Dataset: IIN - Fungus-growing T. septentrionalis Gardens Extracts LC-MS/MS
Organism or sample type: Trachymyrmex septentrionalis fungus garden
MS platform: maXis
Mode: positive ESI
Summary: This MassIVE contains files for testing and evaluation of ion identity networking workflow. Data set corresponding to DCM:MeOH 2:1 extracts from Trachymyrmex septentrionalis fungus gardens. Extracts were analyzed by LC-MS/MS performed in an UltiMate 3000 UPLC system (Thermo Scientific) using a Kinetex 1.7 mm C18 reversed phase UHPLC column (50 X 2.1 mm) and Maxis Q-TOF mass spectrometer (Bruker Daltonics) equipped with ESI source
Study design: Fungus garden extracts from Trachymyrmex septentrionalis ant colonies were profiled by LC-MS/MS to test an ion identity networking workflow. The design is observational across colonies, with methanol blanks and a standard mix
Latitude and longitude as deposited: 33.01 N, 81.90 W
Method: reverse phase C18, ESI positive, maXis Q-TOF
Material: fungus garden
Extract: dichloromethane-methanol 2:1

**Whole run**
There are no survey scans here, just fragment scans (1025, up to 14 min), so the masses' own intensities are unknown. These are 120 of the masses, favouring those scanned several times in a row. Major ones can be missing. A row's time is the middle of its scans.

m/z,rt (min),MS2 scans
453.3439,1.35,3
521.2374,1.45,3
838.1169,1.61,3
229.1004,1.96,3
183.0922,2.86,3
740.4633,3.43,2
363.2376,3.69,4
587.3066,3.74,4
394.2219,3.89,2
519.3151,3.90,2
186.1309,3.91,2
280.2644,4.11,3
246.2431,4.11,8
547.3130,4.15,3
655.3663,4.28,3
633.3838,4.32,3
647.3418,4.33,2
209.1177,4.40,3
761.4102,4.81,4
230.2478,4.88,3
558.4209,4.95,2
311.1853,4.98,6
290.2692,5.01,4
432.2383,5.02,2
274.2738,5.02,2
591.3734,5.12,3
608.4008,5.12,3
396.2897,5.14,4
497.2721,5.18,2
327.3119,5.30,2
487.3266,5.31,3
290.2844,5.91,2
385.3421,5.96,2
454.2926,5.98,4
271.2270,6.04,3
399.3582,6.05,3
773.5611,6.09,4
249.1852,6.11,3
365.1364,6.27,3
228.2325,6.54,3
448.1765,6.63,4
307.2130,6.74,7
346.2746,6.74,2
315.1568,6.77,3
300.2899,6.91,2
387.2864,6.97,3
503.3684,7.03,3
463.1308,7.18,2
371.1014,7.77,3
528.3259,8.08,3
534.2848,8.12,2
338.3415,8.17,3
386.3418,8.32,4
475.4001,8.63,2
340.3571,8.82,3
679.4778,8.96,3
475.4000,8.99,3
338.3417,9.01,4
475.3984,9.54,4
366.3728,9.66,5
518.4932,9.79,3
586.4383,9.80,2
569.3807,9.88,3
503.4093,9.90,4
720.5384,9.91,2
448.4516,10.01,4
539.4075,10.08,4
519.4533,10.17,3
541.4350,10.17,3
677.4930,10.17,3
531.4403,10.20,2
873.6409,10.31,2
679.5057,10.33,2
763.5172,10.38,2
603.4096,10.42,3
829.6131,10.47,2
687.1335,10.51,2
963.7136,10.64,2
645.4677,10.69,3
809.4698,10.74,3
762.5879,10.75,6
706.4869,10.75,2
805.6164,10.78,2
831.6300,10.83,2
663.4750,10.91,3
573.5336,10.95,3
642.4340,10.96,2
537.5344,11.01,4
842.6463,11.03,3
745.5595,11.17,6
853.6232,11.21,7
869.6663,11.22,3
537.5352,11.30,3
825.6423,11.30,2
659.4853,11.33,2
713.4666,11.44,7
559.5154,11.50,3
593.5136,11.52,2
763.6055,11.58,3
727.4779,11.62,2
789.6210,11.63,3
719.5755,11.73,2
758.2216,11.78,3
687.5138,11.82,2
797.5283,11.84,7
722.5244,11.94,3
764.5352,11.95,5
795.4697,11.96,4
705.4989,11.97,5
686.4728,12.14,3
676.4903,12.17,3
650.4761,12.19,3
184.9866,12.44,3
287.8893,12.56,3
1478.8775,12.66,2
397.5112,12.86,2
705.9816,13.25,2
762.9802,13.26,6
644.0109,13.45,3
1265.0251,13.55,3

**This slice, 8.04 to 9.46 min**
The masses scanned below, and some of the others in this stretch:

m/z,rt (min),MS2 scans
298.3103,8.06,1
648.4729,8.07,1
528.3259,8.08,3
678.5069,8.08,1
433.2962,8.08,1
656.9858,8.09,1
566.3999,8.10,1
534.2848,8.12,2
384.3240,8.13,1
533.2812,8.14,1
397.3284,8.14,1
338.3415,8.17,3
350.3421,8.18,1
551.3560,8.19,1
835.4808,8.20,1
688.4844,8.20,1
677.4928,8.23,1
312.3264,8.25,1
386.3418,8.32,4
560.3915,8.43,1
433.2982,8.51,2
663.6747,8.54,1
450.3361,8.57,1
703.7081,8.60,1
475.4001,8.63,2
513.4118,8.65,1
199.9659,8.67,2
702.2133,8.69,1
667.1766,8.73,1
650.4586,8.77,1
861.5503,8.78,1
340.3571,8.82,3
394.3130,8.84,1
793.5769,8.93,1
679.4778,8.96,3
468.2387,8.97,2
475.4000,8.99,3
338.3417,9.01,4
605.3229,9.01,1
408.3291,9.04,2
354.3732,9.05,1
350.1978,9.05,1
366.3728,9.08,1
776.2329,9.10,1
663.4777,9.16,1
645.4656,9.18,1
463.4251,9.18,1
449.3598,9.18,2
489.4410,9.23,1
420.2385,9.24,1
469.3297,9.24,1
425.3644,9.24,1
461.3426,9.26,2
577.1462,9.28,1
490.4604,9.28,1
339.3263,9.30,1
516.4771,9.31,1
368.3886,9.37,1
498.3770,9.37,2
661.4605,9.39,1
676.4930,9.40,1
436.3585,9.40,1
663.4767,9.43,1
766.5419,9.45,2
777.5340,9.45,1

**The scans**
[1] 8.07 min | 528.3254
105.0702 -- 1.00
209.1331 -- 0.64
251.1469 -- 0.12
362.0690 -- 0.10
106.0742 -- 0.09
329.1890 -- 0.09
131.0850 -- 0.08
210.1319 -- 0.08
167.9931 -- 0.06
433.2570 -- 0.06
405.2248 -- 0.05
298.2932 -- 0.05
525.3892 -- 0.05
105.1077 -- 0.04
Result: Formula candidates: C30H46N3O3S+, score 0.10. Low-mass fragments fit 105.0702 C8H9+.

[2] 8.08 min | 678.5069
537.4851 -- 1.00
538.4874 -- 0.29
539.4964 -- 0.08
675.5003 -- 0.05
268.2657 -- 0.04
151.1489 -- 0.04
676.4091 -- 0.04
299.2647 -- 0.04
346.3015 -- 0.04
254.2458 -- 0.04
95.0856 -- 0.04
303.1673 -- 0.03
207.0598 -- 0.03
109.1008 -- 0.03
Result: Level 3: PE 31:0 | C36H72NO8P | [M+H]+. Sum composition; the individual chains are not resolved.
Fragment ions: m/z 151.1489 C11H19+ | m/z 537.4851 C34H65O4+

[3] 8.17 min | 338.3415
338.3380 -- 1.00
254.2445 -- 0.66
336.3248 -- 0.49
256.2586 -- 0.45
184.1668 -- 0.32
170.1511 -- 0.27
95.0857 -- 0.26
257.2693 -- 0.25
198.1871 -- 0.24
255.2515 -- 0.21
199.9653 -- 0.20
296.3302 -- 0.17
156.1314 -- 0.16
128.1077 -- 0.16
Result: Precursor loses C2H2O to 296.3302. Low-mass fragments fit 128.1077 C7H14NO+, 95.0857 C7H11+.

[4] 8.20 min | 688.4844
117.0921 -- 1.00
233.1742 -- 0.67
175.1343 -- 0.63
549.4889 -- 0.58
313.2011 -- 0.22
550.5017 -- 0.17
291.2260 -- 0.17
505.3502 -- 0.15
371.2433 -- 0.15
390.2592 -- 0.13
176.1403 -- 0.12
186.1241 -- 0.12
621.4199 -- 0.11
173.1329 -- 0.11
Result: Low-mass fragments fit 173.1329 C13H17+, 117.0921 C6H13O2+.

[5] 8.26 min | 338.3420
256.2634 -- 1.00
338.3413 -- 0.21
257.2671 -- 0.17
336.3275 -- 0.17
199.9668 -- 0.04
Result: Likely N-cyclohexylhexadecanamide, CCCCCCCCCCCCCCCC(=O)NC1CCCCC1 or a close isomer (C22H43NO, [M+H]+). Estimated probability 0.72. Likely class: Fatty Acyls.
Fragment ions: m/z 256.2634 C16H34NO+ (loss of C6H10) | m/z 338.3413 C22H44NO+ (precursor)

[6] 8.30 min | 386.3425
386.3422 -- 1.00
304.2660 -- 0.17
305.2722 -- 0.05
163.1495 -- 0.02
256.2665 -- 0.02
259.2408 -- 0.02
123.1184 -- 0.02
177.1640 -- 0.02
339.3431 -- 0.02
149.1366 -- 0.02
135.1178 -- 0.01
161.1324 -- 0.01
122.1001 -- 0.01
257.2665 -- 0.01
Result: Best ion formula, uncertain: C26H44NO+. A better scan would help confirm this.

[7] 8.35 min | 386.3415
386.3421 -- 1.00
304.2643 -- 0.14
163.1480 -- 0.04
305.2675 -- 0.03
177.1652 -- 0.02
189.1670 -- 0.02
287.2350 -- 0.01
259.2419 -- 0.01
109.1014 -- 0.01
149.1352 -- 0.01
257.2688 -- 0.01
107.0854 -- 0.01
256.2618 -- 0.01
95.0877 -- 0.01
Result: Best ion formula, uncertain: C26H44NO+. Estimated probability 0.75.
Fragment ions: m/z 107.0854 C8H11+ | m/z 109.1014 C8H13+ | m/z 163.1480 C12H19+ | m/z 177.1652 C13H21+ | m/z 256.2618 C16H34NO+ | m/z 259.2419 C19H31+ | m/z 287.2350 C20H31O+ (loss of C6H13N) | m/z 304.2643 C20H34NO+ (loss of C6H10) | m/z 386.3421 C26H44NO+ (precursor)

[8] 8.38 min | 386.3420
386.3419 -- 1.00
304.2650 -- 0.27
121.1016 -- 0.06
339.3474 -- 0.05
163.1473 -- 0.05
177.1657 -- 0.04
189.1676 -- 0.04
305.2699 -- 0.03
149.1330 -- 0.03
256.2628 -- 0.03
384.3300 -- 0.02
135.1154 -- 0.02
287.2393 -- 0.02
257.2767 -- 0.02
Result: Best ion formula, uncertain: C26H44NO+. Estimated probability 0.54.
Fragment ions: m/z 121.1016 C9H13+ | m/z 135.1154 C10H15+ | m/z 149.1330 C11H17+ | m/z 163.1473 C12H19+ | m/z 256.2628 C16H34NO+ | m/z 304.2650 C20H34NO+ (loss of C6H10) | m/z 386.3419 C26H44NO+ (precursor)
Chance of each structure for C26H43NO [M+H]+: C=C1CCC2C(CC)(CCC3C(C)(C(=O)NC4CCCCC4)CCCC23C)C1 (20%) | C=CC1(C)CCC2C(CCC3C(C)(C(=O)NC4CCCCC4)CCCC23C)C1 (9%) | CC1CCC2C(CCC3C2CCC2(C)C(C(=O)NC4CCCCC4)CCC32)C1 (6%) | other (65%)

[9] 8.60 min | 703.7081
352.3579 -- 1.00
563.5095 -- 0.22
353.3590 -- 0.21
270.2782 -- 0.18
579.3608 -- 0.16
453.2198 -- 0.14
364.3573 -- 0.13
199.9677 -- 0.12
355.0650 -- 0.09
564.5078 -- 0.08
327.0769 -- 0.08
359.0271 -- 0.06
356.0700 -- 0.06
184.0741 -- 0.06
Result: The ion at 352.3579 would be the monomer if this is a proton-bound dimer. Formula candidates: C46H91N2O2+, score 0.43.

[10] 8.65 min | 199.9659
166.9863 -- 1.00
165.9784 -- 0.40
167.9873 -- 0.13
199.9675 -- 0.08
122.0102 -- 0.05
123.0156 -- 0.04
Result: Best ion formula, uncertain: C7H6NS3+. A better scan would help confirm this. Estimated probability 0.73.
Fragment ions: m/z 165.9784 C7H4NS2+ (loss of H2S) | m/z 199.9675 C7H6NS3+ (precursor)

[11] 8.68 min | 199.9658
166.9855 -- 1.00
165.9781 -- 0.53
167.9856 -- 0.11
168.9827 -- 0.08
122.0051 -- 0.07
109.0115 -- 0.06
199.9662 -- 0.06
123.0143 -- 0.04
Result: C7H6NS3+; most likely C7H5NS3 as [M+H]+. No structure assigned. Estimated probability 0.99.
Fragment ions: m/z 109.0115 C6H5S+ (loss of CHNS2) | m/z 122.0051 C6H4NS+ (loss of CH2S2) | m/z 165.9781 C7H4NS2+ (loss of H2S) | m/z 199.9662 C7H6NS3+ (precursor)
Chance of each structure for C7H5NS3 [M+H]+: 2-(disulfanyl)-1,3-benzothiazole, SSc1nc2ccccc2s1 (31%) | other (69%)

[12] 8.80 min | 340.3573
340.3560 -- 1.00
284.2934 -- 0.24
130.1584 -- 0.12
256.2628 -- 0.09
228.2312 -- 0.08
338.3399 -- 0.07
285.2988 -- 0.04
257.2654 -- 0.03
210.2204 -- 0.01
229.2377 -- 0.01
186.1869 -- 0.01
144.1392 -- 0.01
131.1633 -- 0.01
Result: C22H46NO+; most likely C22H45NO as [M+H]+. No structure assigned. Estimated probability 0.99.
Fragment ions: m/z 130.1584 C8H20N+ | m/z 210.2204 C14H28N+ | m/z 228.2312 C14H30NO+ | m/z 256.2628 C16H34NO+ (loss of C6H12) | m/z 284.2934 C18H38NO+ (loss of C4H8) | m/z 340.3560 C22H46NO+ (precursor)

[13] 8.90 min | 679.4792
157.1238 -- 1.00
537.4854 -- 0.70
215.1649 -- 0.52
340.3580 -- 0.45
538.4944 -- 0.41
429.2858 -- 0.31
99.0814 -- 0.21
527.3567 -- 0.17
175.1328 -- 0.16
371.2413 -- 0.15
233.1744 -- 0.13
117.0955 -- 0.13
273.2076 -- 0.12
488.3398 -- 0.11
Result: Low-mass fragments fit 99.0814 C6H11O+.

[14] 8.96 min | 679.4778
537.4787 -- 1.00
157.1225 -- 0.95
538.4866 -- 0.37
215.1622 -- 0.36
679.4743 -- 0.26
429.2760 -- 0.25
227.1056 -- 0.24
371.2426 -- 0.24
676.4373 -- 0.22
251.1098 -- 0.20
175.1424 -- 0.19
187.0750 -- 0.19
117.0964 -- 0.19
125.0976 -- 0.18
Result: Unknown.

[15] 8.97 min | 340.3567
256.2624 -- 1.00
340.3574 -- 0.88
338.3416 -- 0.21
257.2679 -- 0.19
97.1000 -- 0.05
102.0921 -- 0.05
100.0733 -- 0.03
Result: C22H46NO+; most likely C22H45NO as [M+H]+. No structure assigned. Estimated probability 0.86.
Fragment ions: m/z 97.1000 C7H13+ | m/z 102.0921 C5H12NO+ | m/z 256.2624 C16H34NO+ (loss of C6H12) | m/z 340.3574 C22H46NO+ (precursor)
Chance of each structure for C22H45NO [M+H]+: N-hexylhexadecanamide, CCCCCCCCCCCCCCCC(=O)NCCCCCC (13%) | other (87%)

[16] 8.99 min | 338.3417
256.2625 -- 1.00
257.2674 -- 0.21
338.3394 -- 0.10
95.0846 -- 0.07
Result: [M+H]+ of C22H43NO; a weak lead is N-cyclohexylhexadecanamide, CCCCCCCCCCCCCCCC(=O)NC1CCCCC1 or something close to it. A better scan would help confirm this. Estimated probability 0.67.
Fragment ions: m/z 95.0846 C7H11+ | m/z 256.2625 C16H34NO+ (loss of C6H10) | m/z 338.3394 C22H44NO+ (precursor)

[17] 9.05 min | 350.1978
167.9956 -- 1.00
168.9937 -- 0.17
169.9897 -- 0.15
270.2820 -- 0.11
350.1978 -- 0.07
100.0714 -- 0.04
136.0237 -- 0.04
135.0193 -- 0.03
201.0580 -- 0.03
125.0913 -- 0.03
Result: Best ion formula, uncertain: C20H32NS2+. A better scan would help confirm this. Some main peaks are unassigned, so the spectrum may be mixed.

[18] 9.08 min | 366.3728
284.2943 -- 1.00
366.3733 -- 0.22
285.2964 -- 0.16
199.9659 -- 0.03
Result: [M+H]+ of C24H47NO; a weak lead is N-cyclohexyloctadecanamide, CCCCCCCCCCCCCCCCCC(=O)NC1CCCCC1 or something close to it. Estimated probability 0.66.
Fragment ions: m/z 284.2943 C18H38NO+ (loss of C6H10) | m/z 366.3733 C24H48NO+ (precursor)

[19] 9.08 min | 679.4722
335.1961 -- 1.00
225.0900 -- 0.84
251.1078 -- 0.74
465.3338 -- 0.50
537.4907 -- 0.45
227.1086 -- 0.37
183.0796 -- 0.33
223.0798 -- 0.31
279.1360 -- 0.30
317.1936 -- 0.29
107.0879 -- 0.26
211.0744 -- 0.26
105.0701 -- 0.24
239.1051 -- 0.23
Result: Low-mass fragments fit 105.0701 C8H9+.

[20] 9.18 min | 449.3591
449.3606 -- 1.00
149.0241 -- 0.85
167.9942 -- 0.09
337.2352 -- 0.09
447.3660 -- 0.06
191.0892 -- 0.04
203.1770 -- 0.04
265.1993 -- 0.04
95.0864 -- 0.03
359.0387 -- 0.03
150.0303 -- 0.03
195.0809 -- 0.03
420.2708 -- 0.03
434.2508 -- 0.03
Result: Best ion formula, uncertain: C26H50NaO4+. This ion alone may not settle the call.

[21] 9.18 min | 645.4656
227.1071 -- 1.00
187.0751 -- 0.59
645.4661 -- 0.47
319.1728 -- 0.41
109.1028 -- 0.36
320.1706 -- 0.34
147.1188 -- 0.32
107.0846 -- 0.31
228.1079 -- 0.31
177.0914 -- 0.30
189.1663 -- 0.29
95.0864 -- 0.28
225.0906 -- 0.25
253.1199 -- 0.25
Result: Low-mass fragments fit 95.0864 C7H11+.

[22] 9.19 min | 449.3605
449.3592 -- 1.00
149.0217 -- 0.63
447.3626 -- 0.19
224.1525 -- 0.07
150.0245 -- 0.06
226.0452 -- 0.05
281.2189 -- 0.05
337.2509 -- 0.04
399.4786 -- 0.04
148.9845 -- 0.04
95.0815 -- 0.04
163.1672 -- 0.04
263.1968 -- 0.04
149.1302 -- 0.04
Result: C26H50NaO4+; most likely C26H50O4 as [M+Na]+. No structure assigned. This ion alone may not settle the call. Estimated probability 0.77.
Fragment ions: m/z 263.1968 C15H28NaO2+ | m/z 449.3592 C26H50NaO4+ (precursor)

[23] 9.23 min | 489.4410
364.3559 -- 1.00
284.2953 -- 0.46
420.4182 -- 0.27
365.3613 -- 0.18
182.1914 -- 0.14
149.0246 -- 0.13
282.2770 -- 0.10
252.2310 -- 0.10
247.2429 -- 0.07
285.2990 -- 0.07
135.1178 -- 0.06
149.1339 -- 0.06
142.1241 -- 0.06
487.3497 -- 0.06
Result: Formula candidates: C31H57N2O2+, score 0.54. The first would be C31H56N2O2 as [M+H]+. Assuming C31H57N2O2+: fragment formulas: 420.4182 C28H54NO+, 364.3559 C24H46NO+, 284.2953 C18H38NO+, 282.2770 C18H36NO+, 252.2310 C16H30NO+, 247.2429 C18H31+, 182.1914 C12H24N+, 135.1178 C10H15+.

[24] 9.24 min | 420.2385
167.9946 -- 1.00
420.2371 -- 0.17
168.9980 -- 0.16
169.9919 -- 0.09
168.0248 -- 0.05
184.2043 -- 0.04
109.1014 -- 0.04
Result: Best ion formula, uncertain: C24H38NOS2+. Estimated probability 0.71.
Fragment ions: m/z 167.9946 C7H6NS2+ | m/z 420.2371 C24H38NOS2+ (precursor)
Chance of each structure for C24H37NOS2 [M+H]+: CCCCCCCCCCCCCCCCC(=O)Sc1nc2ccccc2s1 (in silico) (20%) | other (80%)

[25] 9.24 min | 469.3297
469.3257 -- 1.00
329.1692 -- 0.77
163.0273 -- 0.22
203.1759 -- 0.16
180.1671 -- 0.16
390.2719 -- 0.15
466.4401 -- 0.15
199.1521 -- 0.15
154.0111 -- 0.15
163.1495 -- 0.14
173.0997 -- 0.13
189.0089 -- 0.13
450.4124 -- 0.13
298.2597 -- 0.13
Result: Best ion formula, uncertain: C28H46NaO4+. This ion alone may not settle the call.

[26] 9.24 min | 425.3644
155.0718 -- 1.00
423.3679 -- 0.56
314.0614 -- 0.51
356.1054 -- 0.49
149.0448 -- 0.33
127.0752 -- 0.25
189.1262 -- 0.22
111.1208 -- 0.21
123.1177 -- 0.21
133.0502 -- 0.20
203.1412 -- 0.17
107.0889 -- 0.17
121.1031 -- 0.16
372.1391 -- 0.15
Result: Low-mass fragments fit 123.1177 C9H15+.

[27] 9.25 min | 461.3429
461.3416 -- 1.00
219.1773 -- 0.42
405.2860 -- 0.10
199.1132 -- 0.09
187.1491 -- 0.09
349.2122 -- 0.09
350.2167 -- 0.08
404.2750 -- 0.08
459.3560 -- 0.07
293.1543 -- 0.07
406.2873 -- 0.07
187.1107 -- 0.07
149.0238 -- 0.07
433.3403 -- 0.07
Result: Formula candidates: C29H49O2S+, score 0.13.

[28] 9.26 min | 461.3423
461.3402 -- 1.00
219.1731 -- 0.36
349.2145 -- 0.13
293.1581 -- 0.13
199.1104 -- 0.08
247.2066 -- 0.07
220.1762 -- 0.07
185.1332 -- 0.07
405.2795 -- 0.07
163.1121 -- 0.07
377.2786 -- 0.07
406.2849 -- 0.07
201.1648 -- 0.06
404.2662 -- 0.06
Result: Precursor loses C4H8 to 405.2795.

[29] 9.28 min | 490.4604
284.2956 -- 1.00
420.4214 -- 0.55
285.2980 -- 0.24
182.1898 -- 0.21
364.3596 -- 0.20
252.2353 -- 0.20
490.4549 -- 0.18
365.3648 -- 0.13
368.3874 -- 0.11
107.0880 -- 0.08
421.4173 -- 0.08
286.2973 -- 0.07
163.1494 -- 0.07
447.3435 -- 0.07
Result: Best ion formula, uncertain: C32H60NO2+. A better scan would help confirm this. Estimated probability 0.83.
Fragment ions: m/z 182.1898 C12H24N+ | m/z 284.2956 C18H38NO+ | m/z 364.3596 C24H46NO+ | m/z 368.3874 C24H50NO+ | m/z 420.4214 C28H54NO+ (loss of C4H6O)

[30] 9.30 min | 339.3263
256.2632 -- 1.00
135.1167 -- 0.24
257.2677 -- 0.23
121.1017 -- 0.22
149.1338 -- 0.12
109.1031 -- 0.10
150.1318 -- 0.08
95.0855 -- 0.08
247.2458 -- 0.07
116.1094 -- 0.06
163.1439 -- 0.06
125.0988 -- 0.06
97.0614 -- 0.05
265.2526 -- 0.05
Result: Best ion formula, uncertain: C22H43O2+. A better scan would help confirm this. Some main peaks are unassigned, so the spectrum may be mixed.

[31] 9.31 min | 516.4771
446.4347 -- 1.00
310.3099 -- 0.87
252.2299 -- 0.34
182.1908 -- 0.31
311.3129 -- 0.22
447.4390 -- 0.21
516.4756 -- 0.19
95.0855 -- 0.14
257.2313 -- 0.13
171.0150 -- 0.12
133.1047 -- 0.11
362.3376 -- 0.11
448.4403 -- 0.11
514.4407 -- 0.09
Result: Formula candidates: C34H62NO2+, score 0.74. The first would be C34H61NO2 as [M+H]+. Assuming C34H62NO2+: fragments: 446.4347 C30H56NO+, 310.3099 C20H40NO+, 252.2299 C16H30NO+, 182.1908 C12H24N+, 95.0855 C7H11+.

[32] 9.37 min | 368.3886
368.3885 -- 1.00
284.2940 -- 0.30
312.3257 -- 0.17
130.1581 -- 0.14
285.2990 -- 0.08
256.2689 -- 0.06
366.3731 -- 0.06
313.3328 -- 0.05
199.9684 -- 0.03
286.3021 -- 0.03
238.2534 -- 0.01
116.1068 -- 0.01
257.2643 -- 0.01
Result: C24H50NO+; most likely C24H49NO as [M+H]+. No structure assigned. Estimated probability 0.98. Likely class: Fatty Acyls.
Fragment ions: m/z 130.1581 C8H20N+ | m/z 238.2534 C16H32N+ | m/z 284.2940 C18H38NO+ (loss of C6H12) | m/z 312.3257 C20H42NO+ (loss of C4H8) | m/z 368.3885 C24H50NO+ (precursor)

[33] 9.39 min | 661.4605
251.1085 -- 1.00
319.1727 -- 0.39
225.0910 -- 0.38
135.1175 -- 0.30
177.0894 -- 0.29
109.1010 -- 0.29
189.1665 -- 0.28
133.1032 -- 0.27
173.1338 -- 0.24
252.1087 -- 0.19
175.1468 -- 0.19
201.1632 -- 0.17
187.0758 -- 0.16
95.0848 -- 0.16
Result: Low-mass fragments fit 135.1175 C10H15+, 109.1010 C8H13+.

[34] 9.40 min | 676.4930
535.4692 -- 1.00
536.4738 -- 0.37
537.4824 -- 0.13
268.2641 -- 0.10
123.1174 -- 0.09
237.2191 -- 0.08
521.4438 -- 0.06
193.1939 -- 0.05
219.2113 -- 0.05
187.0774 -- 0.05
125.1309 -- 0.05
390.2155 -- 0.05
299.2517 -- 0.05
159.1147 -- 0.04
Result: phosphatidylethanolamine; PE 31:1; C36H70NO8P; [M+H]+. Sum composition; the individual chains are not resolved.
Fragment ions: m/z 123.1174 C9H15+ | m/z 193.1939 C14H25+ | m/z 219.2113 C16H27+ | m/z 237.2191 C16H29O+ | m/z 268.2641 C17H34NO+ | m/z 535.4692 C34H63O4+

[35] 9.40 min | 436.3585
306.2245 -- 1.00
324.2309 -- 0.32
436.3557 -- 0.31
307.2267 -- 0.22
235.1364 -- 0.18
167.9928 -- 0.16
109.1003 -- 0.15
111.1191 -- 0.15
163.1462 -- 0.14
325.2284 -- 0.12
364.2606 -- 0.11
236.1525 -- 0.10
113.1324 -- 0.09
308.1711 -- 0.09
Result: Low-mass fragments fit 113.1324 C8H17+.

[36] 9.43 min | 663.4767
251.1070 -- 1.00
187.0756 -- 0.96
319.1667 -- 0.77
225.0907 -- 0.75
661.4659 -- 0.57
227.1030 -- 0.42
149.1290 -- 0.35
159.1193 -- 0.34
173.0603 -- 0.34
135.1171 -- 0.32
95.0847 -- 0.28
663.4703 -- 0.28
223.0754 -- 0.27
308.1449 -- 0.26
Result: Low-mass fragments fit 135.1171 C10H15+.

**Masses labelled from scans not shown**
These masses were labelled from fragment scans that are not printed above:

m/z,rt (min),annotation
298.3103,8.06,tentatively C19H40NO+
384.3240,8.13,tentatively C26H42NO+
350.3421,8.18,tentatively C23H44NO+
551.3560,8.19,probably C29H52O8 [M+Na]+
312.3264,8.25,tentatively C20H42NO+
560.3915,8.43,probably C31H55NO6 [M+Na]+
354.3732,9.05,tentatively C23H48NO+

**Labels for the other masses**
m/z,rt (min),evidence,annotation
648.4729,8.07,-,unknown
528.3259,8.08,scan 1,unknown
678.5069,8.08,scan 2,"PE 31:0, C36H72NO8P [M+H]+"
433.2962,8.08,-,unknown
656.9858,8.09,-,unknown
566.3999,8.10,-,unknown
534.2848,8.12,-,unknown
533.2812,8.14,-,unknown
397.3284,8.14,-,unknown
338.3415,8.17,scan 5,"likely N-cyclohexylhexadecanamide or an isomer, C22H43NO [M+H]+, usually a lab contaminant"
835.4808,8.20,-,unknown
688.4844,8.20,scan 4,unknown
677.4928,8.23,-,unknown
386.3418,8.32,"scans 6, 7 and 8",tentatively C26H44NO+
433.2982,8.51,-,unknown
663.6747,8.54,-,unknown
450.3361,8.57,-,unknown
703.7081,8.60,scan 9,unknown
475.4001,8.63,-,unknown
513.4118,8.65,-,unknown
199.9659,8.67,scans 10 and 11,probably C7H5NS3 [M+H]+
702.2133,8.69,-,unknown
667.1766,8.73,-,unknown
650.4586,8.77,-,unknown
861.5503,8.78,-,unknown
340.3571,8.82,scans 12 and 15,probably C22H45NO [M+H]+
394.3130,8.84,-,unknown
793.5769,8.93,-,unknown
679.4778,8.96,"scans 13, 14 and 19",unknown
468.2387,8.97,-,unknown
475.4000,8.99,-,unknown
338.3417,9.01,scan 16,"tentatively N-cyclohexylhexadecanamide or an isomer, C22H43NO [M+H]+, usually a lab contaminant"
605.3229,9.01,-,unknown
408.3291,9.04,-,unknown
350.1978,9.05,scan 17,tentatively C20H32NS2+ (the spectrum may be mixed)
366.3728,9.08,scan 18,"tentatively N-cyclohexyloctadecanamide or an isomer, C24H47NO [M+H]+, usually a lab contaminant"
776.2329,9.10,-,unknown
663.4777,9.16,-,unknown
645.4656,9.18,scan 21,unknown
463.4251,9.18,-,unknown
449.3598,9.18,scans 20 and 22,probably C26H50O4 [M+Na]+
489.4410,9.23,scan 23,unknown
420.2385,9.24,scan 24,tentatively C24H38NOS2+
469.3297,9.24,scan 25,tentatively C28H46NaO4+
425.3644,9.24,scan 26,unknown
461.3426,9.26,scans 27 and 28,unknown
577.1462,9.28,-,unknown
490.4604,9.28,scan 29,tentatively C32H60NO2+
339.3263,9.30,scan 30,tentatively C22H43O2+ (the spectrum may be mixed)
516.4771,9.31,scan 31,unknown
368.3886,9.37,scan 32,probably C24H49NO [M+H]+
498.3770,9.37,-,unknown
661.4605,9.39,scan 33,unknown
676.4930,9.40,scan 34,"PE 31:1, C36H70NO8P [M+H]+"
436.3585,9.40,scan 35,unknown
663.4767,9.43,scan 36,unknown
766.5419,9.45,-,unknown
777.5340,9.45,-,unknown